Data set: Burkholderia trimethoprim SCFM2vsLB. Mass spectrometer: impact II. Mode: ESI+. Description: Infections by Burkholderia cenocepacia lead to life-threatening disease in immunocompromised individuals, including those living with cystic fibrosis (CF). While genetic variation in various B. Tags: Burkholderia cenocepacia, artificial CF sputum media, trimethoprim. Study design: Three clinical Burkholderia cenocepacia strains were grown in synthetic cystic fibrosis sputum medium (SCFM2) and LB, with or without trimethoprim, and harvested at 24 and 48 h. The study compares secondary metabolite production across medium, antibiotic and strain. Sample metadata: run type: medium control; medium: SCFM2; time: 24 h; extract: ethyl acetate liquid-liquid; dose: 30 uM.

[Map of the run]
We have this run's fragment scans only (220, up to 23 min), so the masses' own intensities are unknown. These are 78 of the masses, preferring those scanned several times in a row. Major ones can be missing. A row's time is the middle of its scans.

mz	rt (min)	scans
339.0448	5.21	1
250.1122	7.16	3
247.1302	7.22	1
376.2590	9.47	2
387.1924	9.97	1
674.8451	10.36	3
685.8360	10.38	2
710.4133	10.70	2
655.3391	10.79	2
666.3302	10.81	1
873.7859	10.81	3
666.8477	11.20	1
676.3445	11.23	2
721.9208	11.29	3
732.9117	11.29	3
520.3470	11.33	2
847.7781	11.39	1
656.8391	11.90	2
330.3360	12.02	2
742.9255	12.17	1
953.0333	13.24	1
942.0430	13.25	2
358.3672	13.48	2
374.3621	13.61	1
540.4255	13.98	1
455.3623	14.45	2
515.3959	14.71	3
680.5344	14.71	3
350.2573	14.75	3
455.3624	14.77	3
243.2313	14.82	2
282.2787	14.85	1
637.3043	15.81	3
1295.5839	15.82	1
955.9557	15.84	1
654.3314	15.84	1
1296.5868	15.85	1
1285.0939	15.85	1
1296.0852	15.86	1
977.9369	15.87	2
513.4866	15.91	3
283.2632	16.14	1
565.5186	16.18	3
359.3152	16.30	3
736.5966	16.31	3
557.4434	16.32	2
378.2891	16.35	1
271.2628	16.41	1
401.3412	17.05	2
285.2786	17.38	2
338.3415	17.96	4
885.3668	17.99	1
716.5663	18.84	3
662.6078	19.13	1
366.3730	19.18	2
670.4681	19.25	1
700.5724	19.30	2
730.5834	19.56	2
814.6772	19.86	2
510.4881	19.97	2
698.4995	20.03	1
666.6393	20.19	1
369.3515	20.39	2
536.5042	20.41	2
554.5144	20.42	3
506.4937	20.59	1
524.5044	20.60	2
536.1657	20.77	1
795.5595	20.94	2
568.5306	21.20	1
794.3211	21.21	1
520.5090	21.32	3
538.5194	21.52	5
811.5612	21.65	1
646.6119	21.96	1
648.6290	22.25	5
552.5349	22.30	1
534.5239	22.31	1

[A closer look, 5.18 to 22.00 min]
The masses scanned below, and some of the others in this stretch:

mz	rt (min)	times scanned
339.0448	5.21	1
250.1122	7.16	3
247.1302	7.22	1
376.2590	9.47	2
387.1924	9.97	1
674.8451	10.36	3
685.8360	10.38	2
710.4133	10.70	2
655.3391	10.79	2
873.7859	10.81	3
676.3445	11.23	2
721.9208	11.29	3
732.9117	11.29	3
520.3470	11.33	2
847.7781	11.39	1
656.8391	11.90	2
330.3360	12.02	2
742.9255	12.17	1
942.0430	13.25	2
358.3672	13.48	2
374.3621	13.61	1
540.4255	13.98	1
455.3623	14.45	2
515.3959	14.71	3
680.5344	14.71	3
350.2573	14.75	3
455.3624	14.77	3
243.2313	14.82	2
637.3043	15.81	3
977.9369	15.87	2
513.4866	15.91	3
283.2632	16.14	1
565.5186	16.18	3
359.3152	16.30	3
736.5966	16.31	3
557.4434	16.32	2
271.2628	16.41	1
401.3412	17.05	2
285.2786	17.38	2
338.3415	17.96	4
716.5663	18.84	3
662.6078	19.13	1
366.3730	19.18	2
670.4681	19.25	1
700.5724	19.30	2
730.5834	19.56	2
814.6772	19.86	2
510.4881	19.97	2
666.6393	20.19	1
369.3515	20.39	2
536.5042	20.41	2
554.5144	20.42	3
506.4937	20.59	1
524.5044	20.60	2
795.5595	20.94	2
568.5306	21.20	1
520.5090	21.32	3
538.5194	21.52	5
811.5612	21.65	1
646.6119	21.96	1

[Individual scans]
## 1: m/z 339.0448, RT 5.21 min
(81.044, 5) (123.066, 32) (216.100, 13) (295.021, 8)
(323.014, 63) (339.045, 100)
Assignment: Brodimoprim, COc1cc(Cc2cnc(N)nc2N)cc(OC)c1Br or a close isomer (C13H15BrN4O2, [M+H]+).
Peak formulas, by exact mass:
81.044 = C4H5N2+
123.066 = C5H7N4+
295.021 = C11H12BrN4O+ loss of C2H4O
323.014 = C12H12BrN4O2+ loss of CH4
339.045 = C13H16BrN4O2+ (precursor)
Structure candidates for C13H15BrN4O2 [M+H]+, most likely first:
Brodimoprim, COc1cc(Cc2cnc(N)nc2N)cc(OC)c1Br 44%
COc1cc(Br)c(Cc2cnc(N)nc2N)cc1OC 20%
COc1cc(Cc2cnc(N)nc2N)cc(Br)c1OC 15%
not listed 21%

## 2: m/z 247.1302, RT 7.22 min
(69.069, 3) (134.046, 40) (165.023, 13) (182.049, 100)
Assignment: Tentative composition C11H15N6O+. Much of the strong signal is not assigned to this ion.

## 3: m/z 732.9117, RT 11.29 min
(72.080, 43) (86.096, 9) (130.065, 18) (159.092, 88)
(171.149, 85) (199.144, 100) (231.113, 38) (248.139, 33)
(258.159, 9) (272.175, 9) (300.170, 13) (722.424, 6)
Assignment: Low-mass fragments fit 86.096 C5H12N+, 72.080 C4H10N+. No formula scored well. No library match.

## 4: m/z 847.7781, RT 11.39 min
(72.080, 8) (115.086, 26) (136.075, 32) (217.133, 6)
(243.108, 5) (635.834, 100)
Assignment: Low-mass fragments fit 115.086 C5H11N2O+, 72.080 C4H10N+. No formula scored well. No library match.

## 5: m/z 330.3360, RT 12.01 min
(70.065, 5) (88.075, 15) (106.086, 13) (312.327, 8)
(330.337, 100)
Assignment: Ion formula C20H44NO2+; adduct and structure open.
Peak formulas, by exact mass:
312.327 = C20H42NO+ loss of H2O
330.337 = C20H44NO2+ (precursor)

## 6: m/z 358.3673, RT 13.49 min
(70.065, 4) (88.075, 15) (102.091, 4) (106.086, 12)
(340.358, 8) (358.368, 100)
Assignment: Ion formula C22H48NO2+; adduct and structure open.
Peak formulas, by exact mass:
340.358 = C22H46NO+ loss of H2O
358.368 = C22H48NO2+ (precursor)

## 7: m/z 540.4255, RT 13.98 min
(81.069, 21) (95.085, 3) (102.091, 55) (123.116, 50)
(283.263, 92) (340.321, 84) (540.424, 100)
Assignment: C31H58NO6+; most likely C31H57NO6 as [M+H]+. No structure assigned. Class: Fatty Acyls.
Peak formulas, by exact mass:
81.069 = C6H9+
102.091 = C5H12NO+
123.116 = C9H15+
283.263 = C18H35O2+
340.321 = C21H42NO2+
540.424 = C31H58NO6+ (precursor)
Structure candidates for C31H57NO6 [M+H]+, most likely first:
CCCCCCCCCCCCCCCC(=O)OCCN1C(C)(C)CC(OC(=O)CCC(=O)O)CC1(C)C (in silico) 23%
not listed 77%

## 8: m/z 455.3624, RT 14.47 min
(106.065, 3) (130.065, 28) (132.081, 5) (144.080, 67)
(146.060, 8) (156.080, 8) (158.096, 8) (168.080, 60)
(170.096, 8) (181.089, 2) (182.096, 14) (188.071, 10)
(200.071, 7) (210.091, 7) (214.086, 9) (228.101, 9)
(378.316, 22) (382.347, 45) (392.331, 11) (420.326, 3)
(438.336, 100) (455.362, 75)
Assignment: C29H47N2O2+; most likely C29H46N2O2 as [M+H]+. No structure assigned.
Peak formulas, by exact mass:
130.065 = C9H8N+
132.081 = C9H10N+
144.080 = C10H10N+
146.060 = C9H8NO+
156.080 = C11H10N+
158.096 = C11H12N+
168.080 = C12H10N+
170.096 = C12H12N+
182.096 = C13H12N+
188.071 = C11H10NO2+
200.071 = C12H10NO2+
210.091 = C14H12NO+
214.086 = C13H12NO2+
228.101 = C14H14NO2+
378.316 = C27H40N+ loss of C2H7NO2
382.347 = C27H44N+ loss of C2H3NO2
392.331 = C28H42N+ loss of CH5NO2
438.336 = C29H44NO2+ loss of NH3
455.362 = C29H47N2O2+ (precursor)
Structure candidates for C29H46N2O2 [M+H]+, most likely first:
CCCCCCCCCCCCCCCCCC1NC(C(=O)O)Cc2c1[nH]c1ccccc21 (in silico) 20%
not listed 80%

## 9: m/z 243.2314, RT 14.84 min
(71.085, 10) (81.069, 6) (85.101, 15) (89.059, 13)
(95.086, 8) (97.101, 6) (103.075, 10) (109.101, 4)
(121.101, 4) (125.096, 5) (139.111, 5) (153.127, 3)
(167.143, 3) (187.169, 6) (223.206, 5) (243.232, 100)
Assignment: A weak lead: FA 15:0, C15H30O2, [M+H]+.
Peak formulas, by exact mass:
71.085 = C5H11+ loss of C10H20O2
81.069 = C6H9+
85.101 = C6H13+ loss of C9H18O2
95.086 = C7H11+
97.101 = C7H13+ loss of C8H18O2
103.075 = C5H11O2+ loss of C10H20
109.101 = C8H13+
121.101 = C9H13+
125.096 = C8H13O+
187.169 = C11H23O2+ loss of C4H8
243.232 = C15H31O2+ (precursor)

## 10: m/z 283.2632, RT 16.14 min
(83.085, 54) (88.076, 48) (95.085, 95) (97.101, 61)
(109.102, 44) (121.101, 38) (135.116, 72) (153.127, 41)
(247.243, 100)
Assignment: A weak lead: FA 18:1, C18H34O2, [M+H]+.
Peak formulas, by exact mass:
83.085 = C6H11+
95.085 = C7H11+ loss of C11H24O2
97.101 = C7H13+ loss of C11H22O2
109.102 = C8H13+ loss of C10H22O2
121.101 = C9H13+
135.116 = C10H15+
153.127 = C10H17O+ loss of C8H18O
247.243 = C18H31+ loss of 2 H2O

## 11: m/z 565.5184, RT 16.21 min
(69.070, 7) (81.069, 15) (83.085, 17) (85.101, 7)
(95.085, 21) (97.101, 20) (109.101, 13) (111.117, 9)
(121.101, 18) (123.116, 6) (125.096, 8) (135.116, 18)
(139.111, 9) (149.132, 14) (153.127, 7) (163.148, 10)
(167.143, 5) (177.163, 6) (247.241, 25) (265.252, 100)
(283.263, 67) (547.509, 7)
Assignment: Comes out with scan 10, and together they fit one molecule, C18H34O2, as [M+H]+ there and [2M+H]+ here. The ion is then C36H69O4+.
Peak formulas, by exact mass:
69.070 = C5H9+
81.069 = C6H9+
83.085 = C6H11+
85.101 = C6H13+
95.085 = C7H11+
97.101 = C7H13+
109.101 = C8H13+
111.117 = C8H15+
121.101 = C9H13+
123.116 = C9H15+
125.096 = C8H13O+
135.116 = C10H15+
139.111 = C9H15O+
149.132 = C11H17+
153.127 = C10H17O+
163.148 = C12H19+
167.143 = C11H19O+
177.163 = C13H21+
247.241 = C18H31+
265.252 = C18H33O+
283.263 = C18H35O2+
547.509 = C36H67O3+ loss of H2O

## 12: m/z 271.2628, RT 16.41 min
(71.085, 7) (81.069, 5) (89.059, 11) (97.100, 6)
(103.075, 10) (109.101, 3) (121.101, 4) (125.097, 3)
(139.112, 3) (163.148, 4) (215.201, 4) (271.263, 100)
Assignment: C17H35O2+; most likely C17H34O2 as [M+H]+. No structure assigned. Class: Fatty Acyls.
Peak formulas, by exact mass:
71.085 = C5H11+
81.069 = C6H9+
97.100 = C7H13+ loss of C10H22O2
103.075 = C5H11O2+ loss of C12H24
109.101 = C8H13+
121.101 = C9H13+
125.097 = C8H13O+
139.112 = C9H15O+
215.201 = C13H27O2+ loss of C4H8
271.263 = C17H35O2+ (precursor)

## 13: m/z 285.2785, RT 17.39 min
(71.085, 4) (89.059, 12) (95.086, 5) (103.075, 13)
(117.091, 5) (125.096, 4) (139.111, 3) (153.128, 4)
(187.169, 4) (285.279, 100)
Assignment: C18H37O2+; most likely C18H36O2 as [M+H]+. No structure assigned. Class: Fatty Acyls.
Peak formulas, by exact mass:
71.085 = C5H11+
95.086 = C7H11+
103.075 = C5H11O2+ loss of C13H26
117.091 = C6H13O2+ loss of C12H24
125.096 = C8H13O+
139.111 = C9H15O+
153.128 = C10H17O+
187.169 = C11H23O2+ loss of C7H14
285.279 = C18H37O2+ (precursor)

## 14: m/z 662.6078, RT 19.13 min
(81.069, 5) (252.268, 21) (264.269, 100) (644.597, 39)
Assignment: Ion formula C42H80NO4+; adduct and structure open.
Peak formulas, by exact mass:
81.069 = C6H9+
252.268 = C17H34N+
264.269 = C18H34N+
644.597 = C42H78NO3+ loss of H2O

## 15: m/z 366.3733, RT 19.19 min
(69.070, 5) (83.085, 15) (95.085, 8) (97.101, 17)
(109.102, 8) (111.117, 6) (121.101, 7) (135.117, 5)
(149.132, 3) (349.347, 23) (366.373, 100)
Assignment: Ion formula C24H48NO+; adduct and structure open.
Peak formulas, by exact mass:
69.070 = C5H9+
83.085 = C6H11+
95.085 = C7H11+
97.101 = C7H13+
109.102 = C8H13+
111.117 = C8H15+
121.101 = C9H13+
135.117 = C10H15+
149.132 = C11H17+
349.347 = C24H45O+ loss of NH3
366.373 = C24H48NO+ (precursor)

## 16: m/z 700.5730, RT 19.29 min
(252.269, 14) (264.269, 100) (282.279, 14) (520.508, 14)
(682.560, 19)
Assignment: [M+H]+ of HexCer 18:1;O2/16:0, C40H77NO8 (rule-based lipid annotation).
Peak formulas, by exact mass:
252.269 = C17H34N+
264.269 = C18H34N+
282.279 = C18H36NO+
520.508 = C34H66NO2+ loss of C6H12O6
682.560 = C40H76NO7+ loss of H2O

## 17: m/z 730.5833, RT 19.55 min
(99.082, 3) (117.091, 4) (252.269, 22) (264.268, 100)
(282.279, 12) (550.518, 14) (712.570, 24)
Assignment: [M+H]+ of HexCer 35:1;O3, C41H79NO9.
Peak formulas, by exact mass:
117.091 = C6H13O2+
252.269 = C17H34N+
264.268 = C18H34N+
282.279 = C18H36NO+
550.518 = C35H68NO3+ loss of C6H12O6
712.570 = C41H78NO8+ loss of H2O

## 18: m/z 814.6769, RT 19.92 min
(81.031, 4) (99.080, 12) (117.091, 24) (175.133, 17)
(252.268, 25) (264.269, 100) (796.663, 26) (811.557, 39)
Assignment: Likely the lipid HexCer 41:1;O3 (C47H91NO9, [M+H]+).
Peak formulas, by exact mass:
99.080 = C6H11O+
117.091 = C6H13O2+
175.133 = C9H19O3+
252.268 = C17H34N+
264.269 = C18H34N+
796.663 = C47H90NO8+ loss of H2O

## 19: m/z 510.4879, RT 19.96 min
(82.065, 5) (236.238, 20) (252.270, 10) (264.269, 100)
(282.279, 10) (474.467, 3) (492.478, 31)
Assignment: The fragments point to ceramide: Cer 18:1;O2/14:0, C32H63NO3, [M+H]+.
Peak formulas, by exact mass:
82.065 = C5H8N+
236.238 = C16H30N+
252.270 = C17H34N+
264.269 = C18H34N+
282.279 = C18H36NO+
492.478 = C32H62NO2+ loss of H2O

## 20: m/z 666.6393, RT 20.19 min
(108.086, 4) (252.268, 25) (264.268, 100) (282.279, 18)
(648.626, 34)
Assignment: A weak lead: Cer 42:1;O3, C42H83NO4, [M+H]+.
Peak formulas, by exact mass:
252.268 = C17H34N+
264.268 = C18H34N+
282.279 = C18H36NO+
648.626 = C42H82NO3+ loss of H2O

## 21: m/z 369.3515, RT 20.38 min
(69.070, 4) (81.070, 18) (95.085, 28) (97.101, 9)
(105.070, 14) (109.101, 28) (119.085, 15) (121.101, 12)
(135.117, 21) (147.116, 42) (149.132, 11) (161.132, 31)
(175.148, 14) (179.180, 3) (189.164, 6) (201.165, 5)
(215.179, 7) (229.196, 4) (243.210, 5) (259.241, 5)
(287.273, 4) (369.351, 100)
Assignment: Ion formula C27H45+; adduct and structure open. Class: Steroids and steroid derivatives.
Peak formulas, by exact mass:
69.070 = C5H9+
81.070 = C6H9+
95.085 = C7H11+
97.101 = C7H13+
105.070 = C8H9+
109.101 = C8H13+
119.085 = C9H11+
121.101 = C9H13+
135.117 = C10H15+
147.116 = C11H15+
149.132 = C11H17+
161.132 = C12H17+
175.148 = C13H19+ loss of C14H26
179.180 = C13H23+ loss of C14H22
189.164 = C14H21+ loss of C13H24
201.165 = C15H21+ loss of C12H24
215.179 = C16H23+ loss of C11H22
229.196 = C17H25+ loss of C10H20
243.210 = C18H27+ loss of C9H18
259.241 = C19H31+ loss of C8H14
287.273 = C21H35+ loss of C6H10
369.351 = C27H45+ (precursor)

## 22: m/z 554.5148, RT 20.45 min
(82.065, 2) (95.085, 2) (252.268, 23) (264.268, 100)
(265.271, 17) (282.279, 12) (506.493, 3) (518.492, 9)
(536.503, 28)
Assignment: C34H68NO4+; most likely C34H67NO4 as [M+H]+. No structure assigned.
Peak formulas, by exact mass:
252.268 = C17H34N+
264.268 = C18H34N+
282.279 = C18H36NO+
518.492 = C34H64NO2+ loss of 2 H2O
536.503 = C34H66NO3+ loss of H2O

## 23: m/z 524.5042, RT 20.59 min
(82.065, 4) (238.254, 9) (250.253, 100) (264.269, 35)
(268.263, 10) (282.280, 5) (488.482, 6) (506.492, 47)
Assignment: Fragments are those of a ceramide. Mass fits Cer 33:1;O2, C33H65NO3, as [M+H]+.
Peak formulas, by exact mass:
238.254 = C16H32N+
250.253 = C17H32N+
264.269 = C18H34N+
268.263 = C17H34NO+
282.280 = C18H36NO+
488.482 = C33H62NO+ loss of 2 H2O
506.492 = C33H64NO2+ loss of H2O

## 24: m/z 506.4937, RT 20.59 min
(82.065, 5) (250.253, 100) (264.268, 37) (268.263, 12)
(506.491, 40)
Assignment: Elutes with scan 23, and the two masses fit one molecule, C33H65NO3, as [M+H]+ there and [M+H-H2O]+ here. So this ion is probably C33H64NO2+.
Peak formulas, by exact mass:
82.065 = C5H8N+
250.253 = C17H32N+
264.268 = C18H34N+
268.263 = C17H34NO+
506.491 = C33H64NO2+ (precursor)

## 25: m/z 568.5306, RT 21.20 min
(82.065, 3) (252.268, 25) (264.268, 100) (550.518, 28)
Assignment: C35H70NO4+; most likely C35H69NO4 as [M+H]+. No structure assigned.
Peak formulas, by exact mass:
252.268 = C17H34N+
264.268 = C18H34N+
550.518 = C35H68NO3+ loss of H2O

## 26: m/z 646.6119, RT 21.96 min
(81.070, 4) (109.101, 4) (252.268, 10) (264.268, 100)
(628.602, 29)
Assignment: Likely the lipid Cer 42:3;O2 (C42H79NO3, [M+H]+).
Peak formulas, by exact mass:
252.268 = C17H34N+
264.268 = C18H34N+
628.602 = C42H78NO2+ loss of H2O

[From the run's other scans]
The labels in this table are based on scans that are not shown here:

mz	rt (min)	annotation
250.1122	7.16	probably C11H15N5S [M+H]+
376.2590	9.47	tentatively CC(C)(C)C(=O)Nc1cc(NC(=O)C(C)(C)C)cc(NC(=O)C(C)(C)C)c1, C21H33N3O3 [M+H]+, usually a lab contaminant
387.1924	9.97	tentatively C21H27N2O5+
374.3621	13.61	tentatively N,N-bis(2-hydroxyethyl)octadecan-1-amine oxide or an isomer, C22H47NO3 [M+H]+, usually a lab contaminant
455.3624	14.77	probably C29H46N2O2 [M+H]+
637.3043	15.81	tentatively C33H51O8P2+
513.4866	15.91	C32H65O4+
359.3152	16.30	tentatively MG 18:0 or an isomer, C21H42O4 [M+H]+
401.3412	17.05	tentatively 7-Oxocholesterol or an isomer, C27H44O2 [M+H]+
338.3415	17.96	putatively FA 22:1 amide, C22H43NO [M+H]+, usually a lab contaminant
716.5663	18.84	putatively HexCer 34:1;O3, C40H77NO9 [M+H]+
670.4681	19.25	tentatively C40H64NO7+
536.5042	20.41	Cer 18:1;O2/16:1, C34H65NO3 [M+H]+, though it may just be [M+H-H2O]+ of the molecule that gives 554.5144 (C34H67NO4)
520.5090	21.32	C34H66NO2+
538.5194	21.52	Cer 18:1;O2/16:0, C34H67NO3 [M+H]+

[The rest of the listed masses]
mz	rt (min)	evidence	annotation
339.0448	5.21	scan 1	Brodimoprim or an isomer, C13H15BrN4O2 [M+H]+
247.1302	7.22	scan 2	tentatively C11H15N6O+ (the spectrum may be mixed)
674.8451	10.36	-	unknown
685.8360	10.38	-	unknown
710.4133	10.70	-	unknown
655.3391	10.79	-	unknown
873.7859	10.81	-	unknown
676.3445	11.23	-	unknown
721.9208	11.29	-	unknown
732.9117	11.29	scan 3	unknown
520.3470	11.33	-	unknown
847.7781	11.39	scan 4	unknown
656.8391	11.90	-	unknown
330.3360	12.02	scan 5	C20H44NO2+
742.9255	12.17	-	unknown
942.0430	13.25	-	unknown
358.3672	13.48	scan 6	C22H48NO2+
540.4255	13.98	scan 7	probably C31H57NO6 [M+H]+
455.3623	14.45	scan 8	probably C29H46N2O2 [M+H]+
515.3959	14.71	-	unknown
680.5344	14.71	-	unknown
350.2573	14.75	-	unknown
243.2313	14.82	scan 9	tentatively FA 15:0, C15H30O2 [M+H]+
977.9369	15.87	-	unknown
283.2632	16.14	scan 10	tentatively FA 18:1, C18H34O2 [M+H]+
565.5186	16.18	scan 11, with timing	probably [2M+H]+ of the molecule that gives 283.2632 (tentatively FA 18:1)
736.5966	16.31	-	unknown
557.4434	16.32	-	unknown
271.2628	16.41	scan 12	probably C17H34O2 [M+H]+
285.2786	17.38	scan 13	probably C18H36O2 [M+H]+
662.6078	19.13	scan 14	C42H80NO4+
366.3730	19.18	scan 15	C24H48NO+
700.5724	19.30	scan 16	HexCer 18:1;O2/16:0, C40H77NO8 [M+H]+
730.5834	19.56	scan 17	HexCer 35:1;O3, C41H79NO9 [M+H]+
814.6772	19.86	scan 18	likely HexCer 41:1;O3, C47H91NO9 [M+H]+
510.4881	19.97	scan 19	Cer 18:1;O2/14:0, C32H63NO3 [M+H]+
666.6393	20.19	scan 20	tentatively Cer 42:1;O3, C42H83NO4 [M+H]+
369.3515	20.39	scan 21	C27H45+
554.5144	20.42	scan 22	probably C34H67NO4 [M+H]+
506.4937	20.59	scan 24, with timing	probably [M+H-H2O]+ of the molecule that gives 524.5044 (Cer 33:1;O2)
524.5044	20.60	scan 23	Cer 33:1;O2, C33H65NO3 [M+H]+
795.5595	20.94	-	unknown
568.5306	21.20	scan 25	probably C35H69NO4 [M+H]+
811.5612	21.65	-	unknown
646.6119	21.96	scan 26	likely Cer 42:3;O2, C42H79NO3 [M+H]+

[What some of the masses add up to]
- At 16.14 min, 2 masses probably come from one molecule, tentatively FA 18:1 (C18H34O2): 283.2632 [M+H]+ and 565.5186 [2M+H]+.
- At 20.60 min, 2 masses probably come from one molecule, Cer 33:1;O2 (C33H65NO3): 524.5044 [M+H]+ and 506.4937 [M+H-H2O]+.